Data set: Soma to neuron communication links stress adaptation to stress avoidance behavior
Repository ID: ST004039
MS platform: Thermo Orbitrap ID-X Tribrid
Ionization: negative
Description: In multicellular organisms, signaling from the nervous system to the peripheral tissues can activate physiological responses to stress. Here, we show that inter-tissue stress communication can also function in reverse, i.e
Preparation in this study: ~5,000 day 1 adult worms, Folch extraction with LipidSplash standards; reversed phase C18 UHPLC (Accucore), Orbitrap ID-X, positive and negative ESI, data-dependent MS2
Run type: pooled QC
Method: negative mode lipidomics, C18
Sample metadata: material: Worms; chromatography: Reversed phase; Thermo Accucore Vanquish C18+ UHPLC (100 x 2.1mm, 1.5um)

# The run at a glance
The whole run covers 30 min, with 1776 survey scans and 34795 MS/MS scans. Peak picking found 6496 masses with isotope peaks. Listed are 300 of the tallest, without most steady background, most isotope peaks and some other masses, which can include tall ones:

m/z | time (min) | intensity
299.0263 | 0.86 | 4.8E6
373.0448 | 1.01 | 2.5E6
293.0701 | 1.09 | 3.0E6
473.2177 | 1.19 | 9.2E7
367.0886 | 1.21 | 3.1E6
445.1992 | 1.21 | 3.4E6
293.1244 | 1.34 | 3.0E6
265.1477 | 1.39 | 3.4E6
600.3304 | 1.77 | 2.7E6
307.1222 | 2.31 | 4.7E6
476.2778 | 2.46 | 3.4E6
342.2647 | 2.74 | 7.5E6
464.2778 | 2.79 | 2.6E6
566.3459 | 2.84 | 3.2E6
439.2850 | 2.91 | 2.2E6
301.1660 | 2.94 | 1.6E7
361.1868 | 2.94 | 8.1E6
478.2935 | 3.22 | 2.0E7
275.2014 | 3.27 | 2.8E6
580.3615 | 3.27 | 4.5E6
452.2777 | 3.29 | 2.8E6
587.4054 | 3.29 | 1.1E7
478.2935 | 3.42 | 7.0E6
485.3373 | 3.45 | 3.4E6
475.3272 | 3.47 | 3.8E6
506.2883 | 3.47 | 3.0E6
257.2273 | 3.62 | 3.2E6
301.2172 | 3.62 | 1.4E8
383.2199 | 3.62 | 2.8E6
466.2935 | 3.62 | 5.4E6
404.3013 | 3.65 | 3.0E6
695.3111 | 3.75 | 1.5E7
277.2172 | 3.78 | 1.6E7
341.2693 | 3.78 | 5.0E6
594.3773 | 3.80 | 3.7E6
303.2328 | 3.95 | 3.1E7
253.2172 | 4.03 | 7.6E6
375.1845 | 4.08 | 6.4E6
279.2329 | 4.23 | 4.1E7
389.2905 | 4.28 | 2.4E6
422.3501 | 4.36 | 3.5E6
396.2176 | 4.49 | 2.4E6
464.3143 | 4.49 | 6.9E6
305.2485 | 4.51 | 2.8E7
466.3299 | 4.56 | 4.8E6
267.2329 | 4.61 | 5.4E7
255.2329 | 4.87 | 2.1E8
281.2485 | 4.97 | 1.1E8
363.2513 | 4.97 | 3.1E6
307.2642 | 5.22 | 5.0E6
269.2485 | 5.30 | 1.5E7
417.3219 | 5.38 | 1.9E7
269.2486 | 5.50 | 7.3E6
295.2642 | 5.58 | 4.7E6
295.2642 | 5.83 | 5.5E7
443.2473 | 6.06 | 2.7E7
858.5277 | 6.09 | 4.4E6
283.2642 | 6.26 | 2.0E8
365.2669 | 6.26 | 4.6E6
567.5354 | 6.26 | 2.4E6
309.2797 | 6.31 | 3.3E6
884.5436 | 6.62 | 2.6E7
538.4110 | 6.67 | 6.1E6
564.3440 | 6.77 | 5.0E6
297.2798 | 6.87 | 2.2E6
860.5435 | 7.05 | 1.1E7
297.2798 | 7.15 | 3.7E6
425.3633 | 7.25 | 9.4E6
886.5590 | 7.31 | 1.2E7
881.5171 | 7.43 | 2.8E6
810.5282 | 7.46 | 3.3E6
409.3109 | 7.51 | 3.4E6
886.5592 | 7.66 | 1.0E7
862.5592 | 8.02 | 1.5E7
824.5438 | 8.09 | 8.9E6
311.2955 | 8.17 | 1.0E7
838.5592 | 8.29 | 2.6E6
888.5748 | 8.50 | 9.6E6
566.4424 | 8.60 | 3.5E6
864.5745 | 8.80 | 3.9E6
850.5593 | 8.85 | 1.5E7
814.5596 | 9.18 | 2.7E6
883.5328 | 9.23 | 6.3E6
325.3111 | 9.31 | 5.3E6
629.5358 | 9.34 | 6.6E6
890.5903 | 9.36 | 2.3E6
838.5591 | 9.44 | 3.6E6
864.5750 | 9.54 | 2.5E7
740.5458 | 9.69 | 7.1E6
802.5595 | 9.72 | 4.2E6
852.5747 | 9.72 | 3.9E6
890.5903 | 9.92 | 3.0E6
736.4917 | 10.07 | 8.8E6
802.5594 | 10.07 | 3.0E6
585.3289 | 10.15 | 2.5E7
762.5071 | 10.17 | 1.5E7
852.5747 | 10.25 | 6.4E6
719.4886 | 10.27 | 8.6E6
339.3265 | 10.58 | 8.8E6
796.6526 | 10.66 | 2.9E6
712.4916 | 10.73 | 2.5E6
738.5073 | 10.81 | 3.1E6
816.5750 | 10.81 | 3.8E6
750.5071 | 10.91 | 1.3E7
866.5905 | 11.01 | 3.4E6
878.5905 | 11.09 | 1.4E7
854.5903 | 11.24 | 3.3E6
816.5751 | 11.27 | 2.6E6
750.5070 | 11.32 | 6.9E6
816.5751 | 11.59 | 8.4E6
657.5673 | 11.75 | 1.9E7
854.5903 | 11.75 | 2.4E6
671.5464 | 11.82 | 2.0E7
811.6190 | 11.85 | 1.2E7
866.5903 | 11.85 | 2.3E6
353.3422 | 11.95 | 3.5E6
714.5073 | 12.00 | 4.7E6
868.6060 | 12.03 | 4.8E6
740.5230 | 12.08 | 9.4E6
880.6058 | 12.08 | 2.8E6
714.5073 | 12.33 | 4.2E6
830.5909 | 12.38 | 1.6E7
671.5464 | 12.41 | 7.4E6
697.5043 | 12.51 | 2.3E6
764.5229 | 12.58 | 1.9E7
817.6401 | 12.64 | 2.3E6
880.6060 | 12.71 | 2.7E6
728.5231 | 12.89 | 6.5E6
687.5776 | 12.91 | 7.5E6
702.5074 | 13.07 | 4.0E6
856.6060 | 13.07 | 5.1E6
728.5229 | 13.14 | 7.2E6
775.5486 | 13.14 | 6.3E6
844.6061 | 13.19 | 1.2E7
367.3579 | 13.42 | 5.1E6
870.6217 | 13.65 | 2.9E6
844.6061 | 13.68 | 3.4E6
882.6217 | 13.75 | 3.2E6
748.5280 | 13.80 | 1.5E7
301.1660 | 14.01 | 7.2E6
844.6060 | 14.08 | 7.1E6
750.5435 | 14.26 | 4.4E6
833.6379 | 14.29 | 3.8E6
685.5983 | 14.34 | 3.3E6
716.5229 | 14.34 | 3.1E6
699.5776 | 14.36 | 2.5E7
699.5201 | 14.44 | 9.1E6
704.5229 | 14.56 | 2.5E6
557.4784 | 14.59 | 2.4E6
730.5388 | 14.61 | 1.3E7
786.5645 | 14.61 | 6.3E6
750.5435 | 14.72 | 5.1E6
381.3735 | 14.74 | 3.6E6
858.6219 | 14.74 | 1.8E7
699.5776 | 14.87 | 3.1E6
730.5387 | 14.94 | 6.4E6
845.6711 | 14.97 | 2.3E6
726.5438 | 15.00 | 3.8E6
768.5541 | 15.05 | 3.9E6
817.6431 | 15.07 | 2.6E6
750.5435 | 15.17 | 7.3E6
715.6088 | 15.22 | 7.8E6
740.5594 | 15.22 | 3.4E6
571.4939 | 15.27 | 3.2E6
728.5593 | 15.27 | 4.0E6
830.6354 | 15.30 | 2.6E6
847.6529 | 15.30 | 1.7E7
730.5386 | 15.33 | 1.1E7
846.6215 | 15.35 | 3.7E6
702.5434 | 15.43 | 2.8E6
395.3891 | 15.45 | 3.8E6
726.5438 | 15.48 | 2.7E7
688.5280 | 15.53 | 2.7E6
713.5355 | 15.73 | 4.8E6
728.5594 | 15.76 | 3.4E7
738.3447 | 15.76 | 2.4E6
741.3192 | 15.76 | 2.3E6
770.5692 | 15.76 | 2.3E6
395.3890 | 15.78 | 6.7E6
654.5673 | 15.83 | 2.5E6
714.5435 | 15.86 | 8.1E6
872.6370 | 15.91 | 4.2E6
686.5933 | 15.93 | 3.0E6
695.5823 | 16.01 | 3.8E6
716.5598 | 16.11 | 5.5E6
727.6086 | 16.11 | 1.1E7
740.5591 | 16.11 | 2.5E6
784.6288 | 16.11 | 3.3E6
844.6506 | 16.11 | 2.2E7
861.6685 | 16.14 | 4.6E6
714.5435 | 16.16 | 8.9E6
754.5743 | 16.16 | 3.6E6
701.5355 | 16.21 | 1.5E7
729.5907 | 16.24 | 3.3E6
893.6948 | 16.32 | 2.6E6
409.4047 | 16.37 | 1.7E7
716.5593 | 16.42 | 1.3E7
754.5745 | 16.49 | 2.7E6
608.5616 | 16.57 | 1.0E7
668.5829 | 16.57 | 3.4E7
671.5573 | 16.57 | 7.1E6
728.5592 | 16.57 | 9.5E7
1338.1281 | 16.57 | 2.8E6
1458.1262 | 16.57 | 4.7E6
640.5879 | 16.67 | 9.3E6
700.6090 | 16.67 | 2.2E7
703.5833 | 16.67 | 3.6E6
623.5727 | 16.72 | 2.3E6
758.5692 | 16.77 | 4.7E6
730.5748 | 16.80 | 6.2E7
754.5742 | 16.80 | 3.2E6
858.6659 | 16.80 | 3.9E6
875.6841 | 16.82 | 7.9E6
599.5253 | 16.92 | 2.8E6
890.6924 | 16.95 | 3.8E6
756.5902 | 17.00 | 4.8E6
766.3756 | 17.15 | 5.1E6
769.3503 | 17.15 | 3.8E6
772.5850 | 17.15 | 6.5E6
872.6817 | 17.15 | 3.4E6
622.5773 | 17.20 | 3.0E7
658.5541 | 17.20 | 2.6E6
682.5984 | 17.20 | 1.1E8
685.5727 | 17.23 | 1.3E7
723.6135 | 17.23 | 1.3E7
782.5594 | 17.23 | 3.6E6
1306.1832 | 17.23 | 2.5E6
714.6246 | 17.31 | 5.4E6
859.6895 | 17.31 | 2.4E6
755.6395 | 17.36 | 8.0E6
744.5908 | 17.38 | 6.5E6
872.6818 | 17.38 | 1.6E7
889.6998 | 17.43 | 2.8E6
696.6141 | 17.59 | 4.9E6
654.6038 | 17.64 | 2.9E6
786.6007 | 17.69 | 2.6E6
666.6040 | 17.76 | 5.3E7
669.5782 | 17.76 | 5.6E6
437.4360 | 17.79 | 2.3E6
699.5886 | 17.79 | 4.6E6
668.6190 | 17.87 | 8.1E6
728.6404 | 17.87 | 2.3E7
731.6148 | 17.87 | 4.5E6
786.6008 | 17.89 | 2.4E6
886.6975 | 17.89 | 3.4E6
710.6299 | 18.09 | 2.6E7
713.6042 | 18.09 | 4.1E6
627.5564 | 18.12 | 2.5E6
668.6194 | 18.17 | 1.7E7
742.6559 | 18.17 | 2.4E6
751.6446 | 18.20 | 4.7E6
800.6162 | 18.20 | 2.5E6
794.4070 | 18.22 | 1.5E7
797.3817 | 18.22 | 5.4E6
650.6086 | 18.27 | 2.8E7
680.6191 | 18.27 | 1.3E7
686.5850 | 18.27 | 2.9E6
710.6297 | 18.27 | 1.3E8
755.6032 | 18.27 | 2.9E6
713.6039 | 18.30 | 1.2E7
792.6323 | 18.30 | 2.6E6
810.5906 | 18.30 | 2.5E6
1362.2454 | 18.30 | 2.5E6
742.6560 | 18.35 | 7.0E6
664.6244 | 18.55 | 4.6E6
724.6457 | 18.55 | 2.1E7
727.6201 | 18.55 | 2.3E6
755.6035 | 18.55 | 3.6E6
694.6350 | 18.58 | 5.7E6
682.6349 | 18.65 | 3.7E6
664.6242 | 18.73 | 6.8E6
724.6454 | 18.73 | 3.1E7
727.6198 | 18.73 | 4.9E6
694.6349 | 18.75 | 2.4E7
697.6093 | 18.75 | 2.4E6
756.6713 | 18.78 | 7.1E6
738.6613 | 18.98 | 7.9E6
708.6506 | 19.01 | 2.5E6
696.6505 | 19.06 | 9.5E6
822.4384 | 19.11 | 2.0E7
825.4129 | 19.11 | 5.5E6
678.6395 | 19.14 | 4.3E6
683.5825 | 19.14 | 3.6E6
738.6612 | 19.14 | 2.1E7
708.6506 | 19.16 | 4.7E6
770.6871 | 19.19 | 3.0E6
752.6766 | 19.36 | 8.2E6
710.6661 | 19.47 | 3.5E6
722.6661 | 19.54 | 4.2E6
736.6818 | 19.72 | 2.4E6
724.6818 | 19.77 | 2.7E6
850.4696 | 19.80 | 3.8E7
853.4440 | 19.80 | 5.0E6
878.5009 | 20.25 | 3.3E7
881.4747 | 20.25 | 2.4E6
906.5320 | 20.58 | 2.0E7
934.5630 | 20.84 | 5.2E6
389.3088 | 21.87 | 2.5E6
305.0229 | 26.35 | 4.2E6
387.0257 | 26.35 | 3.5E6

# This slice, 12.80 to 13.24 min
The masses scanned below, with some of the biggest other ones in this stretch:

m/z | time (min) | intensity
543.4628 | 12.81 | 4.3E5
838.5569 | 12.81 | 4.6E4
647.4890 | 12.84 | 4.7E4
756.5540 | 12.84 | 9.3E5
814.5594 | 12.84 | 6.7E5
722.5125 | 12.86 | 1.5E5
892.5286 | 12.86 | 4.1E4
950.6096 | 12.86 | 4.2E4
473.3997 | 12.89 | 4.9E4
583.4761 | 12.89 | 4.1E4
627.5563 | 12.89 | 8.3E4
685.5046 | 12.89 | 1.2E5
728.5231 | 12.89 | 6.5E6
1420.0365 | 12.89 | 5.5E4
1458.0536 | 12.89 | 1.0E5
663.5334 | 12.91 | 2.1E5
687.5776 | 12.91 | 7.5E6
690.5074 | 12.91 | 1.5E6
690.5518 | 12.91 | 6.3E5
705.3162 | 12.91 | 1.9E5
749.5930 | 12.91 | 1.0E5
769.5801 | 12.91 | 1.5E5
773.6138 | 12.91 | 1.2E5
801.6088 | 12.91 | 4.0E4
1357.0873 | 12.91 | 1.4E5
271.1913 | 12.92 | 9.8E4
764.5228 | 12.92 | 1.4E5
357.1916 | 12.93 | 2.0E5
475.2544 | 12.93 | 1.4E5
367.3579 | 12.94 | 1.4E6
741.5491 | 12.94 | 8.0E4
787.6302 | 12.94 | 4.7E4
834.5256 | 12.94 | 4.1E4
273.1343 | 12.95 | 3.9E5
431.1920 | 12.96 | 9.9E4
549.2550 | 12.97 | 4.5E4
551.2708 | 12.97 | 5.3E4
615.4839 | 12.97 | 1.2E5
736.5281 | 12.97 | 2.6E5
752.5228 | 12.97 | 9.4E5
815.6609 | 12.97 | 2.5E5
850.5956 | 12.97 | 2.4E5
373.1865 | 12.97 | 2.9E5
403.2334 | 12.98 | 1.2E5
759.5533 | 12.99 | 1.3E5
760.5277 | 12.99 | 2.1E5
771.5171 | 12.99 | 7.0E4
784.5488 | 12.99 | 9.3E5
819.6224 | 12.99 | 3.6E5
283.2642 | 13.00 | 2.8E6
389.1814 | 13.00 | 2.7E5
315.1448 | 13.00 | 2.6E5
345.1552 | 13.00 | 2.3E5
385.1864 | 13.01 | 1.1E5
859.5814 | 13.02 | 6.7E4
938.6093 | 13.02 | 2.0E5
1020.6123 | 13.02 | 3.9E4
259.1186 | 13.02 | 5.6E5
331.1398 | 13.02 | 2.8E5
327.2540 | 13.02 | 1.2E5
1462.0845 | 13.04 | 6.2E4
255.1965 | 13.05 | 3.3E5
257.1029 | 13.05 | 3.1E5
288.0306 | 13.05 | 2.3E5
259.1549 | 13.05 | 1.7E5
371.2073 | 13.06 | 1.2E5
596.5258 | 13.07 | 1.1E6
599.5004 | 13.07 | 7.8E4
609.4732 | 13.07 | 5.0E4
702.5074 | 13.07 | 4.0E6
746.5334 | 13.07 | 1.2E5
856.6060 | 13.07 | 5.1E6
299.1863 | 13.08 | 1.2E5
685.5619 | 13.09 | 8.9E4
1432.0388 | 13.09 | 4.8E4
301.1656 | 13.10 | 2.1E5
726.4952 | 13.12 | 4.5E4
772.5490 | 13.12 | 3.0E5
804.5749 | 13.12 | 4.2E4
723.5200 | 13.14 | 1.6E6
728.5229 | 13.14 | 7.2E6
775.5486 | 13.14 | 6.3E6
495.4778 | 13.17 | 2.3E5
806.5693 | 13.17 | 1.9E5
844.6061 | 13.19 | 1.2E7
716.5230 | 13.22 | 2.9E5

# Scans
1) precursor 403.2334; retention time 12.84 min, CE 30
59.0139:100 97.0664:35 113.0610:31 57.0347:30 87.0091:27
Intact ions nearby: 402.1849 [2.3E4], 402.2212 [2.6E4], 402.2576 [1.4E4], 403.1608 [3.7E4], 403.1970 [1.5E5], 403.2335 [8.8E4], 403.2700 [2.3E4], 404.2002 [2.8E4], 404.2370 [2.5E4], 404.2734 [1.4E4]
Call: Composition C20H35O8-; not identified further. (p = 0.98).
Peaks:
113.0610 C6H9O2-
97.0664 C6H9O-
87.0091 C3H3O3-
59.0139 C2H3O2-
57.0347 C3H5O-

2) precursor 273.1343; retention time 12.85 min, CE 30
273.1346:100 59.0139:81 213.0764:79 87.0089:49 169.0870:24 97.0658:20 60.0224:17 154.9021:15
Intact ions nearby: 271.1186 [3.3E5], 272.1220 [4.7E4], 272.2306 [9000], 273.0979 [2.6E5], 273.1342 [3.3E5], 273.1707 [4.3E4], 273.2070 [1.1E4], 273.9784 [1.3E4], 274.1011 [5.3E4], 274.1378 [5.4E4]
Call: Composition C13H21O6-; not identified further. (p = 1.00).
Peaks:
273.1346 C13H21O6- precursor
213.0764 C10H13O5-
169.0870 C9H13O3-
97.0658 C6H9O-
87.0089 C3H3O3-
59.0139 C2H3O2-

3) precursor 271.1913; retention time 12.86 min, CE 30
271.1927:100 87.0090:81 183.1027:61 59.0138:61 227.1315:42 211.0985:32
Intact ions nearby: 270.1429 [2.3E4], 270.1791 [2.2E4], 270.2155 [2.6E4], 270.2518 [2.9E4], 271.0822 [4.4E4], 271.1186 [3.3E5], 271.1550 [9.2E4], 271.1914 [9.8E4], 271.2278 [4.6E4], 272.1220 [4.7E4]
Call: Composition C15H27O4-; not identified further. (p = 0.98).
Peaks:
271.1927 C15H27O4- precursor
183.1027 C10H15O3-
87.0090 C3H3O3-
59.0138 C2H3O2-

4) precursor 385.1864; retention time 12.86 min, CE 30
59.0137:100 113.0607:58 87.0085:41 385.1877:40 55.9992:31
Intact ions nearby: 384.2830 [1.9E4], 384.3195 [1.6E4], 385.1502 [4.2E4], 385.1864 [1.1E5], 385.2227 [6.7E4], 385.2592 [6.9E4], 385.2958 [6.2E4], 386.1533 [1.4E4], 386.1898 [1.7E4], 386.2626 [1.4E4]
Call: Composition C19H29O8-; not identified further. (p = 0.95).
Peaks:
385.1877 C19H29O8- precursor
113.0607 C6H9O2-
87.0085 C3H3O3-
59.0137 C2H3O2-

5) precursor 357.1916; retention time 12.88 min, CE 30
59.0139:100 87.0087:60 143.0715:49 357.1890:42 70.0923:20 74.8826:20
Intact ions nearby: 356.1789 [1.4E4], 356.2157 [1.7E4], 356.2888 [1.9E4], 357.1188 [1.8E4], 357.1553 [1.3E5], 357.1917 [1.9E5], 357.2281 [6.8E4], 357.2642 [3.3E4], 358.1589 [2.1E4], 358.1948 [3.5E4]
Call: Composition C18H29O7-; not identified further. (p = 0.94).
Peaks:
357.1890 C18H29O7- precursor
143.0715 C7H11O3-
87.0087 C3H3O3-
59.0139 C2H3O2-

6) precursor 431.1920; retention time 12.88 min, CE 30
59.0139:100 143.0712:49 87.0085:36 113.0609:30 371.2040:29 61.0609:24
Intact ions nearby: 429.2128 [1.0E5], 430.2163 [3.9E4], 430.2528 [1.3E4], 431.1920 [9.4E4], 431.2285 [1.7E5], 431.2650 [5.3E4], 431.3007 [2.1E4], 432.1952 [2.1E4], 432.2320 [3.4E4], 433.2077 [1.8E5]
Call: Composition C20H31O10-; not identified further. (p = 0.95).
Peaks:
143.0712 C7H11O3-
113.0609 C6H9O2-
87.0085 C3H3O3-
59.0139 C2H3O2-

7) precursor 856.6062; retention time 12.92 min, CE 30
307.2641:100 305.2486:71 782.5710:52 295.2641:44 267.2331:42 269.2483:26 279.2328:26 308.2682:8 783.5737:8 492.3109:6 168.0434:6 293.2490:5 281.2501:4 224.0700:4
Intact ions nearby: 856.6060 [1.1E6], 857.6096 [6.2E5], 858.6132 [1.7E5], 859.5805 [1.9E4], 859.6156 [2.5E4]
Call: Lipid: PC 37:3 (C45H84NO8P, [M+CH3COO]-).
Peaks:
782.5710 C44H81NO8P-
492.3109 C24H47NO7P-
307.2641 C20H35O2-
305.2486 C20H33O2-
295.2641 C19H35O2-
293.2490 C19H33O2-
279.2328 C18H31O2-
269.2483 C17H33O2-
267.2331 C17H31O2-
224.0700 C7H15NO5P-
168.0434 C4H11NO4P-

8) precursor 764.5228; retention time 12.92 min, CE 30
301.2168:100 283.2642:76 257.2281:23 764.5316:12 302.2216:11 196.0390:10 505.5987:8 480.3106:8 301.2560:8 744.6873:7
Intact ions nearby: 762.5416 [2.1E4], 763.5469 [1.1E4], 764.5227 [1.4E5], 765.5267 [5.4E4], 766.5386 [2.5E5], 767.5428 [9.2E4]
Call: Fragments are those of a phosphatidylethanolamine. Mass fits PE 18:0_20:5, C43H76NO8P, as [M-H]-.
Peaks:
764.5316 C43H75NO8P- precursor
480.3106 C23H47NO7P-
301.2168 C20H29O2-
283.2642 C18H35O2-
257.2281 C19H29-
196.0390 C5H11NO5P-

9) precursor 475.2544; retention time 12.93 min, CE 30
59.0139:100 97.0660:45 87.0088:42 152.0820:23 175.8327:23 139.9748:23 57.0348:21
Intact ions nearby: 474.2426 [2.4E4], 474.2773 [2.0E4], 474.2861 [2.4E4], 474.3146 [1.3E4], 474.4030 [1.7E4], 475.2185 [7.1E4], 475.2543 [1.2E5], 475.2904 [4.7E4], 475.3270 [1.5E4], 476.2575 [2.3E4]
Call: Composition C23H39O10-; not identified further. (p = 0.96).
Peaks:
97.0660 C6H9O-
87.0088 C3H3O3-
59.0139 C2H3O2-
57.0348 C3H5O-

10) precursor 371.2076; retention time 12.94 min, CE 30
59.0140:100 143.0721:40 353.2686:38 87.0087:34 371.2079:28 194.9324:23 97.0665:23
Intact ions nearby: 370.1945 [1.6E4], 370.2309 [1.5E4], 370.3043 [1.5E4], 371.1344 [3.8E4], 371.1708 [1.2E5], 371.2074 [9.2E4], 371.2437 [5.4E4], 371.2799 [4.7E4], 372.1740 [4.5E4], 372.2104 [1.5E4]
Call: Composition C19H31O7-; not identified further. (p = 0.96).
Peaks:
371.2079 C19H31O7- precursor
143.0721 C7H11O3-
97.0665 C6H9O-
87.0087 C3H3O3-
59.0140 C2H3O2-

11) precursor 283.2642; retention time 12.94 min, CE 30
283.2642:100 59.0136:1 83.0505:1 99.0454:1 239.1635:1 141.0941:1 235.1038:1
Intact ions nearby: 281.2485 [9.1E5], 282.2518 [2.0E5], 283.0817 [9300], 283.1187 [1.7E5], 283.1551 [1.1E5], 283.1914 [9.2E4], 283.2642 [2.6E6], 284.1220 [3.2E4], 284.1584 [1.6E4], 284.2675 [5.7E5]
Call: Ion C18H35O2-, likely [M-H]- of C18H36O2; structure open. (p = 0.94).
Peaks:
283.2642 C18H35O2- precursor
99.0454 C5H7O2-
83.0505 C5H7O-
59.0136 C2H3O2-

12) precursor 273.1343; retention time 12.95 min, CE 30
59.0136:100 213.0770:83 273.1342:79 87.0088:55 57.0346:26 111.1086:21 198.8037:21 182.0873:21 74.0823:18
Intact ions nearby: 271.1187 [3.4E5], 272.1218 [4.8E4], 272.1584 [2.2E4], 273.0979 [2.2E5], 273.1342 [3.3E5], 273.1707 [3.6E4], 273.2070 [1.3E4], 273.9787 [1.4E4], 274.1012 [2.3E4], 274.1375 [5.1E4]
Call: Composition C13H21O6-; not identified further. (p = 1.00).
Peaks:
273.1342 C13H21O6- precursor
213.0770 C10H13O5-
87.0088 C3H3O3-
59.0136 C2H3O2-
57.0346 C3H5O-

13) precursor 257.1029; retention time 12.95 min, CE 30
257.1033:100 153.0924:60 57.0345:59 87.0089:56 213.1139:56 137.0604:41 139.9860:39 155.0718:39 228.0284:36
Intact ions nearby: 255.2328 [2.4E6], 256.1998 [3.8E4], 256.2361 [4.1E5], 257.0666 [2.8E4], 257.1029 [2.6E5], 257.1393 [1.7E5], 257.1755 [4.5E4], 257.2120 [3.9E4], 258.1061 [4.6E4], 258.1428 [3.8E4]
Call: Composition C12H17O6-; not identified further. (p = 0.99).
Peaks:
257.1033 C12H17O6- precursor
213.1139 C11H17O4-
155.0718 C8H11O3-
153.0924 C9H13O2-
137.0604 C8H9O2-
87.0089 C3H3O3-
57.0345 C3H5O-

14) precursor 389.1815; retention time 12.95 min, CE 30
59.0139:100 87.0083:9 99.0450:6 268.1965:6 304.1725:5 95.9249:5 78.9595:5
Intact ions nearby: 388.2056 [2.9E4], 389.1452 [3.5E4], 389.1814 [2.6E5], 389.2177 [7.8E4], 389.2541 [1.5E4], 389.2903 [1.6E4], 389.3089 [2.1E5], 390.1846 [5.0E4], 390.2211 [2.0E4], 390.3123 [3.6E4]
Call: Composition C18H29O9-; not identified further. (p = 0.98).
Peaks:
99.0450 C5H7O2-
87.0083 C3H3O3-
59.0139 C2H3O2-

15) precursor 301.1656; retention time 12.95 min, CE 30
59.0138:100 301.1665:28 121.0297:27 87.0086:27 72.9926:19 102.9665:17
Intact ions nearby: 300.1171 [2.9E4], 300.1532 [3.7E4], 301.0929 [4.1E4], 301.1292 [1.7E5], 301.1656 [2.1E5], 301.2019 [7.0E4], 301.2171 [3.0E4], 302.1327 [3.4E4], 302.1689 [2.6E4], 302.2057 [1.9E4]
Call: Composition C15H25O6-; not identified further. (p = 0.94).
Peaks:
301.1665 C15H25O6- precursor
121.0297 C7H5O2-
87.0086 C3H3O3-
72.9926 C2HO3-
59.0138 C2H3O2-

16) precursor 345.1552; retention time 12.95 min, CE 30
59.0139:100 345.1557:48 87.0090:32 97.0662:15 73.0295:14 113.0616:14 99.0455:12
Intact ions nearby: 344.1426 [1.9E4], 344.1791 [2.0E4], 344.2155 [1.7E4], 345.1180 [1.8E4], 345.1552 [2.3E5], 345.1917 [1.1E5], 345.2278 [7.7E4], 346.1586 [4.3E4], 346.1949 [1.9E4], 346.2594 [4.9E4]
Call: Composition C16H25O8-; not identified further. (p = 0.97).
Peaks:
345.1557 C16H25O8- precursor
113.0616 C6H9O2-
99.0455 C5H7O2-
97.0662 C6H9O-
87.0090 C3H3O3-
73.0295 C3H5O2-
59.0139 C2H3O2-

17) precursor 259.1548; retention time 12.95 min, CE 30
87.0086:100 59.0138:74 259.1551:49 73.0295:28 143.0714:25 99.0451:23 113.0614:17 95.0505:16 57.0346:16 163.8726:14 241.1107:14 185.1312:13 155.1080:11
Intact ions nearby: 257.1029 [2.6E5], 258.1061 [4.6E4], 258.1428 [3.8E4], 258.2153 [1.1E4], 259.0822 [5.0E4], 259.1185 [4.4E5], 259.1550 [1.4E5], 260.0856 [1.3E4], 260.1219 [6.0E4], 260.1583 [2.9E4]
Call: Composition C13H23O5-; not identified further. (p = 1.00).
Peaks:
259.1551 C13H23O5- precursor
155.1080 C9H15O2-
143.0714 C7H11O3-
113.0614 C6H9O2-
99.0451 C5H7O2-
95.0505 C6H7O-
87.0086 C3H3O3-
73.0295 C3H5O2-
59.0138 C2H3O2-
57.0346 C3H5O-

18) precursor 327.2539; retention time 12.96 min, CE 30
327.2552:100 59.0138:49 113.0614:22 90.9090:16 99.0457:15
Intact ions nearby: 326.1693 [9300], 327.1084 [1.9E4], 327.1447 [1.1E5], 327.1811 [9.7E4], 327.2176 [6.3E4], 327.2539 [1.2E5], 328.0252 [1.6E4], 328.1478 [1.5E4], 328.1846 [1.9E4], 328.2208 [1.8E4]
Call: Composition C19H35O4-; not identified further. (p = 0.98).
Peaks:
327.2552 C19H35O4- precursor
113.0614 C6H9O2-
99.0457 C5H7O2-
59.0138 C2H3O2-

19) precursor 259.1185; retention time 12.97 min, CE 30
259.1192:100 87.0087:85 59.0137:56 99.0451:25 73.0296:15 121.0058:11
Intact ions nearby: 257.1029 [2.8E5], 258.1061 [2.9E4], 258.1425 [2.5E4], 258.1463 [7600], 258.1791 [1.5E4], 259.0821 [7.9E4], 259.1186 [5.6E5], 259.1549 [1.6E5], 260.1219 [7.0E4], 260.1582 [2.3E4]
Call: Composition C12H19O6-; not identified further. (p = 0.99).
Peaks:
259.1192 C12H19O6- precursor
99.0451 C5H7O2-
87.0087 C3H3O3-
73.0296 C3H5O2-
59.0137 C2H3O2-

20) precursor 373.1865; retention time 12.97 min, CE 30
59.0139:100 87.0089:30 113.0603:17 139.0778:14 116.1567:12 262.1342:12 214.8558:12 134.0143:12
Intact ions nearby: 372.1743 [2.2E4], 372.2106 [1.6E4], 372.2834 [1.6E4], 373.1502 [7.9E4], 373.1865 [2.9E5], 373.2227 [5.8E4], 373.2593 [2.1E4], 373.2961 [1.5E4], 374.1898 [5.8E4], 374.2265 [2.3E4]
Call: Composition C18H29O8-; not identified further. (p = 0.98).
Peaks:
113.0603 C6H9O2-
87.0089 C3H3O3-
59.0139 C2H3O2-

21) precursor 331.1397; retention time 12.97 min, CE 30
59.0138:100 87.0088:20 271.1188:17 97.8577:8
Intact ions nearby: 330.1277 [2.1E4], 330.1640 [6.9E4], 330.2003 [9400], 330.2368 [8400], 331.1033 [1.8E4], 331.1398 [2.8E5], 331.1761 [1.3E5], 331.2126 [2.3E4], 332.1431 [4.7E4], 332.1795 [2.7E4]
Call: Composition C15H23O8-; not identified further. (p = 0.99).
Peaks:
271.1188 C13H19O6-
87.0088 C3H3O3-
59.0138 C2H3O2-

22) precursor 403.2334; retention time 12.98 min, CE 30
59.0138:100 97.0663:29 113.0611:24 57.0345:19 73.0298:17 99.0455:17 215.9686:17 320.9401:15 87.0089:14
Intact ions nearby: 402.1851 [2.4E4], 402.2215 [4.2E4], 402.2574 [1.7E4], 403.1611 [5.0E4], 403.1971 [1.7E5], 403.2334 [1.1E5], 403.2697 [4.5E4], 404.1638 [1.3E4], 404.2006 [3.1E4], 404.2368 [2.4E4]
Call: Composition C20H35O8-; not identified further. (p = 0.98).
Peaks:
113.0611 C6H9O2-
99.0455 C5H7O2-
97.0663 C6H9O-
87.0089 C3H3O3-
73.0298 C3H5O2-
59.0138 C2H3O2-
57.0345 C3H5O-

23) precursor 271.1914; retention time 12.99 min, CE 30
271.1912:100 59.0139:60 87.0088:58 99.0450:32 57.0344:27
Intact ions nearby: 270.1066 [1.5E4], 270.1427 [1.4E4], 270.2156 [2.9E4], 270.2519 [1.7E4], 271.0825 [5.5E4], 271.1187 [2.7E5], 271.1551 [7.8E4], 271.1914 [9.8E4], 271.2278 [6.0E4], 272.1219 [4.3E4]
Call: Composition C15H27O4-; not identified further. (p = 0.98).
Peaks:
271.1912 C15H27O4- precursor
99.0450 C5H7O2-
87.0088 C3H3O3-
59.0139 C2H3O2-
57.0344 C3H5O-

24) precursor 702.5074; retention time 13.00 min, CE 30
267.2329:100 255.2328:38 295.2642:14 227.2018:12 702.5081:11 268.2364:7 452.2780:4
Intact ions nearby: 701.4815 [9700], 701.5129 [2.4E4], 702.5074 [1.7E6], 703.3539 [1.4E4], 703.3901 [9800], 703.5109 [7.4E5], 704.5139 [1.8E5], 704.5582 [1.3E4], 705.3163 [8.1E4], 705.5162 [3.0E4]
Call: phosphatidylethanolamine; PE 16:0_17:1; C38H74NO8P; [M-H]-.
Peaks:
702.5081 C38H73NO8P- precursor
452.2780 C21H43NO7P-
295.2642 C19H35O2-
267.2329 C17H31O2-
255.2328 C16H31O2-
227.2018 C14H27O2-

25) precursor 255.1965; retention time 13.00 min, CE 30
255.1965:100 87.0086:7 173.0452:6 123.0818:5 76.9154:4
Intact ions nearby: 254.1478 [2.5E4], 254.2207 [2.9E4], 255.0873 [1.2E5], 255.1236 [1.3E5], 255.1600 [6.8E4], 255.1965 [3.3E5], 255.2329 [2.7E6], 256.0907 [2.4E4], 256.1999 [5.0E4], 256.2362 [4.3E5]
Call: Composition C15H27O3-; not identified further. (p = 0.94).
Peaks:
255.1965 C15H27O3- precursor
123.0818 C8H11O-
87.0086 C3H3O3-

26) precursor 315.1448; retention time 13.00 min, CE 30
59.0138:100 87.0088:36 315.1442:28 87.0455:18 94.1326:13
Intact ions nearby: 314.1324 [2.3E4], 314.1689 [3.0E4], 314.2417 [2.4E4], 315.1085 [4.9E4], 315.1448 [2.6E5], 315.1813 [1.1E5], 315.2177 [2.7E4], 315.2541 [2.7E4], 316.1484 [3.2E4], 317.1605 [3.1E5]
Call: Composition C15H23O7-; not identified further. (p = 0.95).
Peaks:
315.1442 C15H23O7- precursor
87.0455 C4H7O2-
87.0088 C3H3O3-
59.0138 C2H3O2-

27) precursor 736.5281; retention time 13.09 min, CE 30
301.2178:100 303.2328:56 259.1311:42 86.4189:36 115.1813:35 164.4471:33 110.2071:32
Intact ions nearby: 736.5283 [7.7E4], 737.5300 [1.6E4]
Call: Ion C42H75NO7P-, likely [M-H]- of C42H76NO7P; structure open. (p = 0.72).
Peaks:
303.2328 C20H31O2-
301.2178 C20H29O2-
259.1311 C9H24O6P-

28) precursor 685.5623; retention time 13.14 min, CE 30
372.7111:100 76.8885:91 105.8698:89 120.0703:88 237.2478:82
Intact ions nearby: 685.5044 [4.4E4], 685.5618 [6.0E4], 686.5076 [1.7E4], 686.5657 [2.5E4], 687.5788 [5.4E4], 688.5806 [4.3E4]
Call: Reads as inorganic or metal-containing ion. (p = 0.65)

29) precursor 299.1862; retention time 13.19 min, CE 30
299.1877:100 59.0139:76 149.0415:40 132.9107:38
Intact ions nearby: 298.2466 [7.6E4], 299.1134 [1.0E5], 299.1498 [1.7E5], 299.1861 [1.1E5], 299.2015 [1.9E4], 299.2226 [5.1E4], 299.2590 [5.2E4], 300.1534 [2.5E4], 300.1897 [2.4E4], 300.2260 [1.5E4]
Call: Composition C16H27O5-; not identified further. This scan alone may not settle the call. The spectrum may be mixed.

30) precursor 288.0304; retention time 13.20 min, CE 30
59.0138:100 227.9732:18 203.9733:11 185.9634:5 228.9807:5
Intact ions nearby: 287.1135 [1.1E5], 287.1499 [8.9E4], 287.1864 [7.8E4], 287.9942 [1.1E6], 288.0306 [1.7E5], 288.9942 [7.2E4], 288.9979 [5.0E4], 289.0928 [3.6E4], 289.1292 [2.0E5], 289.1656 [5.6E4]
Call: Tentative formulas, best first: C11H12Cl2N3O2- 0.16. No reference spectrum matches. The spectrum may be mixed.

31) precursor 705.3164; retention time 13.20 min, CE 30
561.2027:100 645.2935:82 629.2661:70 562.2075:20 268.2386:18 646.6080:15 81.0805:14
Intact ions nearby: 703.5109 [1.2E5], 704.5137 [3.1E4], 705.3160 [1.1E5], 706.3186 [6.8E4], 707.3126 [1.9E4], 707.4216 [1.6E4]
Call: Formula: undetermined. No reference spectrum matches.

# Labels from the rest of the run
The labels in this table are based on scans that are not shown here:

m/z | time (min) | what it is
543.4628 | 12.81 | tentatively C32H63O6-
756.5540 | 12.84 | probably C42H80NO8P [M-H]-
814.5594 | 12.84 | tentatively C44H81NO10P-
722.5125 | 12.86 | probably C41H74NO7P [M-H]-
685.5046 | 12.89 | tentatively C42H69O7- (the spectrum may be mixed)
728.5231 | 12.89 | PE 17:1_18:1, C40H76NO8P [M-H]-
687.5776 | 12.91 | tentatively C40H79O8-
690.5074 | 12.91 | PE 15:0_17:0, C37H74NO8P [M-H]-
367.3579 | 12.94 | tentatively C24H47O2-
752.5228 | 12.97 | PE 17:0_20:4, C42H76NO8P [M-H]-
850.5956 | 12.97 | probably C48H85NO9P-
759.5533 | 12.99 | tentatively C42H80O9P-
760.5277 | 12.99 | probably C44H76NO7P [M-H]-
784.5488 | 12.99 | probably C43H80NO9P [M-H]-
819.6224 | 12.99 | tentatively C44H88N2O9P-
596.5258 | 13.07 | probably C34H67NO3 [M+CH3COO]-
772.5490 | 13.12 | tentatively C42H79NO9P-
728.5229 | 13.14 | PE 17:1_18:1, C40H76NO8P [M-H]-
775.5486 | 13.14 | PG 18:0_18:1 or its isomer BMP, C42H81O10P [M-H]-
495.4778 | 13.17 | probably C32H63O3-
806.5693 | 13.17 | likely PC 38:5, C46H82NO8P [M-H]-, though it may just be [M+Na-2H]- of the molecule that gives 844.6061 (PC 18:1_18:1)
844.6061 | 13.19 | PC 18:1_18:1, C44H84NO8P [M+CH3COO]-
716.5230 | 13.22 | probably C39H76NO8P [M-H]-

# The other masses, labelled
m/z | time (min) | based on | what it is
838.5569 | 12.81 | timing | probably [M-H+CH3COONa]- of the molecule that gives 756.5540 (C42H80NO8P)
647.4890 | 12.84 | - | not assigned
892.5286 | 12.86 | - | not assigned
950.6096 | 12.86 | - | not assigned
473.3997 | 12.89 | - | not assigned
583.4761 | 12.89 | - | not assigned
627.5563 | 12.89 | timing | probably [M-H]- of the molecule that gives 687.5776 (tentatively C38H76O6)
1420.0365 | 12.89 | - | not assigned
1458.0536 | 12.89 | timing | probably [2M-H]- of the molecule that gives 728.5231 (PE 17:1_18:1)
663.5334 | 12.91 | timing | probably [M+Cl]- of the molecule that gives 687.5776 (tentatively C38H76O6)
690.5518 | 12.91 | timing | probably [M+NO3]- of the molecule that gives 687.5776 (tentatively C38H76O6)
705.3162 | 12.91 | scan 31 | not assigned
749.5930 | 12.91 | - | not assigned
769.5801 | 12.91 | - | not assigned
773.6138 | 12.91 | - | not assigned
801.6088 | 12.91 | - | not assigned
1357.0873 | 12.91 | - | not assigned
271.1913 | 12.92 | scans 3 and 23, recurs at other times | C15H27O4- (perhaps background, or a peak's tail)
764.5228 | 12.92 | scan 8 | PE 18:0_20:5, C43H76NO8P [M-H]-
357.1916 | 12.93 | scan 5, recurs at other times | C18H29O7- (perhaps background, or a peak's tail)
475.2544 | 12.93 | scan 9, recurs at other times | C23H39O10- (perhaps background, or a peak's tail)
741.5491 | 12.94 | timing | probably [M+CF3COO]- of the molecule that gives 687.5776 (tentatively C38H76O6)
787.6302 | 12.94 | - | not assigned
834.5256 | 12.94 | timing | probably [M-H+CH3COONa]- of the molecule that gives 752.5228 (PE 17:0_20:4)
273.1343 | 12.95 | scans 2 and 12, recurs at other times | C13H21O6- (perhaps background, or a peak's tail)
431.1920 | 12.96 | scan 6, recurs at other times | C20H31O10- (perhaps background, or a peak's tail)
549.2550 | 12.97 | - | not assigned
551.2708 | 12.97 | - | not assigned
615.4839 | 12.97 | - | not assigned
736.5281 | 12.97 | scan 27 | probably C42H76NO7P [M-H]-
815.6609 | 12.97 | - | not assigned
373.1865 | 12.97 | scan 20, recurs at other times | C18H29O8- (perhaps background, or a peak's tail)
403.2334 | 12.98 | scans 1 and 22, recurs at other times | C20H35O8- (perhaps background, or a peak's tail)
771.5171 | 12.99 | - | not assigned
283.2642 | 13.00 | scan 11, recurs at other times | probably C18H36O2 [M-H]- (perhaps background, or a peak's tail)
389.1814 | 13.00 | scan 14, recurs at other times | C18H29O9- (perhaps background, or a peak's tail)
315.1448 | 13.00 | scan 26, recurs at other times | C15H23O7- (perhaps background, or a peak's tail)
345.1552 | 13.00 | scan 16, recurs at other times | C16H25O8- (perhaps background, or a peak's tail)
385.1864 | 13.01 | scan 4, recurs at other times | C19H29O8- (perhaps background, or a peak's tail)
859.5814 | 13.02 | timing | probably [M+NO3]- of the molecule that gives 856.6060 (PC 37:3)
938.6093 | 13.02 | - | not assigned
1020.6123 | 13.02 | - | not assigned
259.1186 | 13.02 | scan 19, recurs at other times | C12H19O6- (perhaps background, or a peak's tail)
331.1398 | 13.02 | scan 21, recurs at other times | C15H23O8- (perhaps background, or a peak's tail)
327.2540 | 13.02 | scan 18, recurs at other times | C19H35O4- (perhaps background, or a peak's tail)
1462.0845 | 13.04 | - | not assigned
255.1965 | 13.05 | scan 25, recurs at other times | C15H27O3- (perhaps background, or a peak's tail)
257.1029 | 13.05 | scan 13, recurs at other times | C12H17O6- (perhaps background, or a peak's tail)
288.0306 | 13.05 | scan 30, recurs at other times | not assigned (perhaps background, or a peak's tail)
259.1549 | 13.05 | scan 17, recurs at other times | C13H23O5- (perhaps background, or a peak's tail)
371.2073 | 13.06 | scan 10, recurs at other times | C19H31O7- (perhaps background, or a peak's tail)
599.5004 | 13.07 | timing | probably [M+NO3]- of the molecule that gives 596.5258 (C34H67NO3)
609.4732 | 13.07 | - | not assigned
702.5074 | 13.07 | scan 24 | PE 16:0_17:1, C38H74NO8P [M-H]-
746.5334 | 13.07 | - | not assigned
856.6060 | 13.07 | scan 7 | PC 37:3, C45H84NO8P [M+CH3COO]-
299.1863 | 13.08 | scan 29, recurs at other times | probably C16H27O5- (the spectrum may be mixed) (perhaps background, or a peak's tail)
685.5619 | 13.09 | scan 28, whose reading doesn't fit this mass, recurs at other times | not assigned (perhaps background, or a peak's tail)
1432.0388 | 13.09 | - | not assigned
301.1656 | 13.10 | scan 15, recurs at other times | C15H25O6- (perhaps background, or a peak's tail)
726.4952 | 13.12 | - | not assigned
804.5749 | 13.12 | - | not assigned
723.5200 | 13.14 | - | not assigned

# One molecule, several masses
- At 12.84 min, 2 masses probably come from one molecule, C42H80NO8P: 756.5540 [M-H]- and 838.5569 [M-H+CH3COONa]-.
- At 12.89 min, 2 masses probably come from one molecule, PE 17:1_18:1 (C40H76NO8P): 728.5231 [M-H]- and 1458.0536 [2M-H]-.
- At 12.91 min, 5 masses probably come from one molecule, C38H76O6: 687.5776 [M+CH3COO]-, 627.5563 [M-H]-, 663.5334 [M+Cl]-, 690.5518 [M+NO3]- and 741.5491 [M+CF3COO]-.
- At 12.97 min, 2 masses probably come from one molecule, PE 17:0_20:4 (C42H76NO8P): 752.5228 [M-H]- and 834.5256 [M-H+CH3COONa]-.
- At 13.07 min, 2 masses probably come from one molecule, PC 37:3 (C45H84NO8P): 856.6060 [M+CH3COO]- and 859.5814 [M+NO3]-.
- At 13.07 min, 2 masses probably come from one molecule, C34H67NO3: 596.5258 [M+CH3COO]- and 599.5004 [M+NO3]-.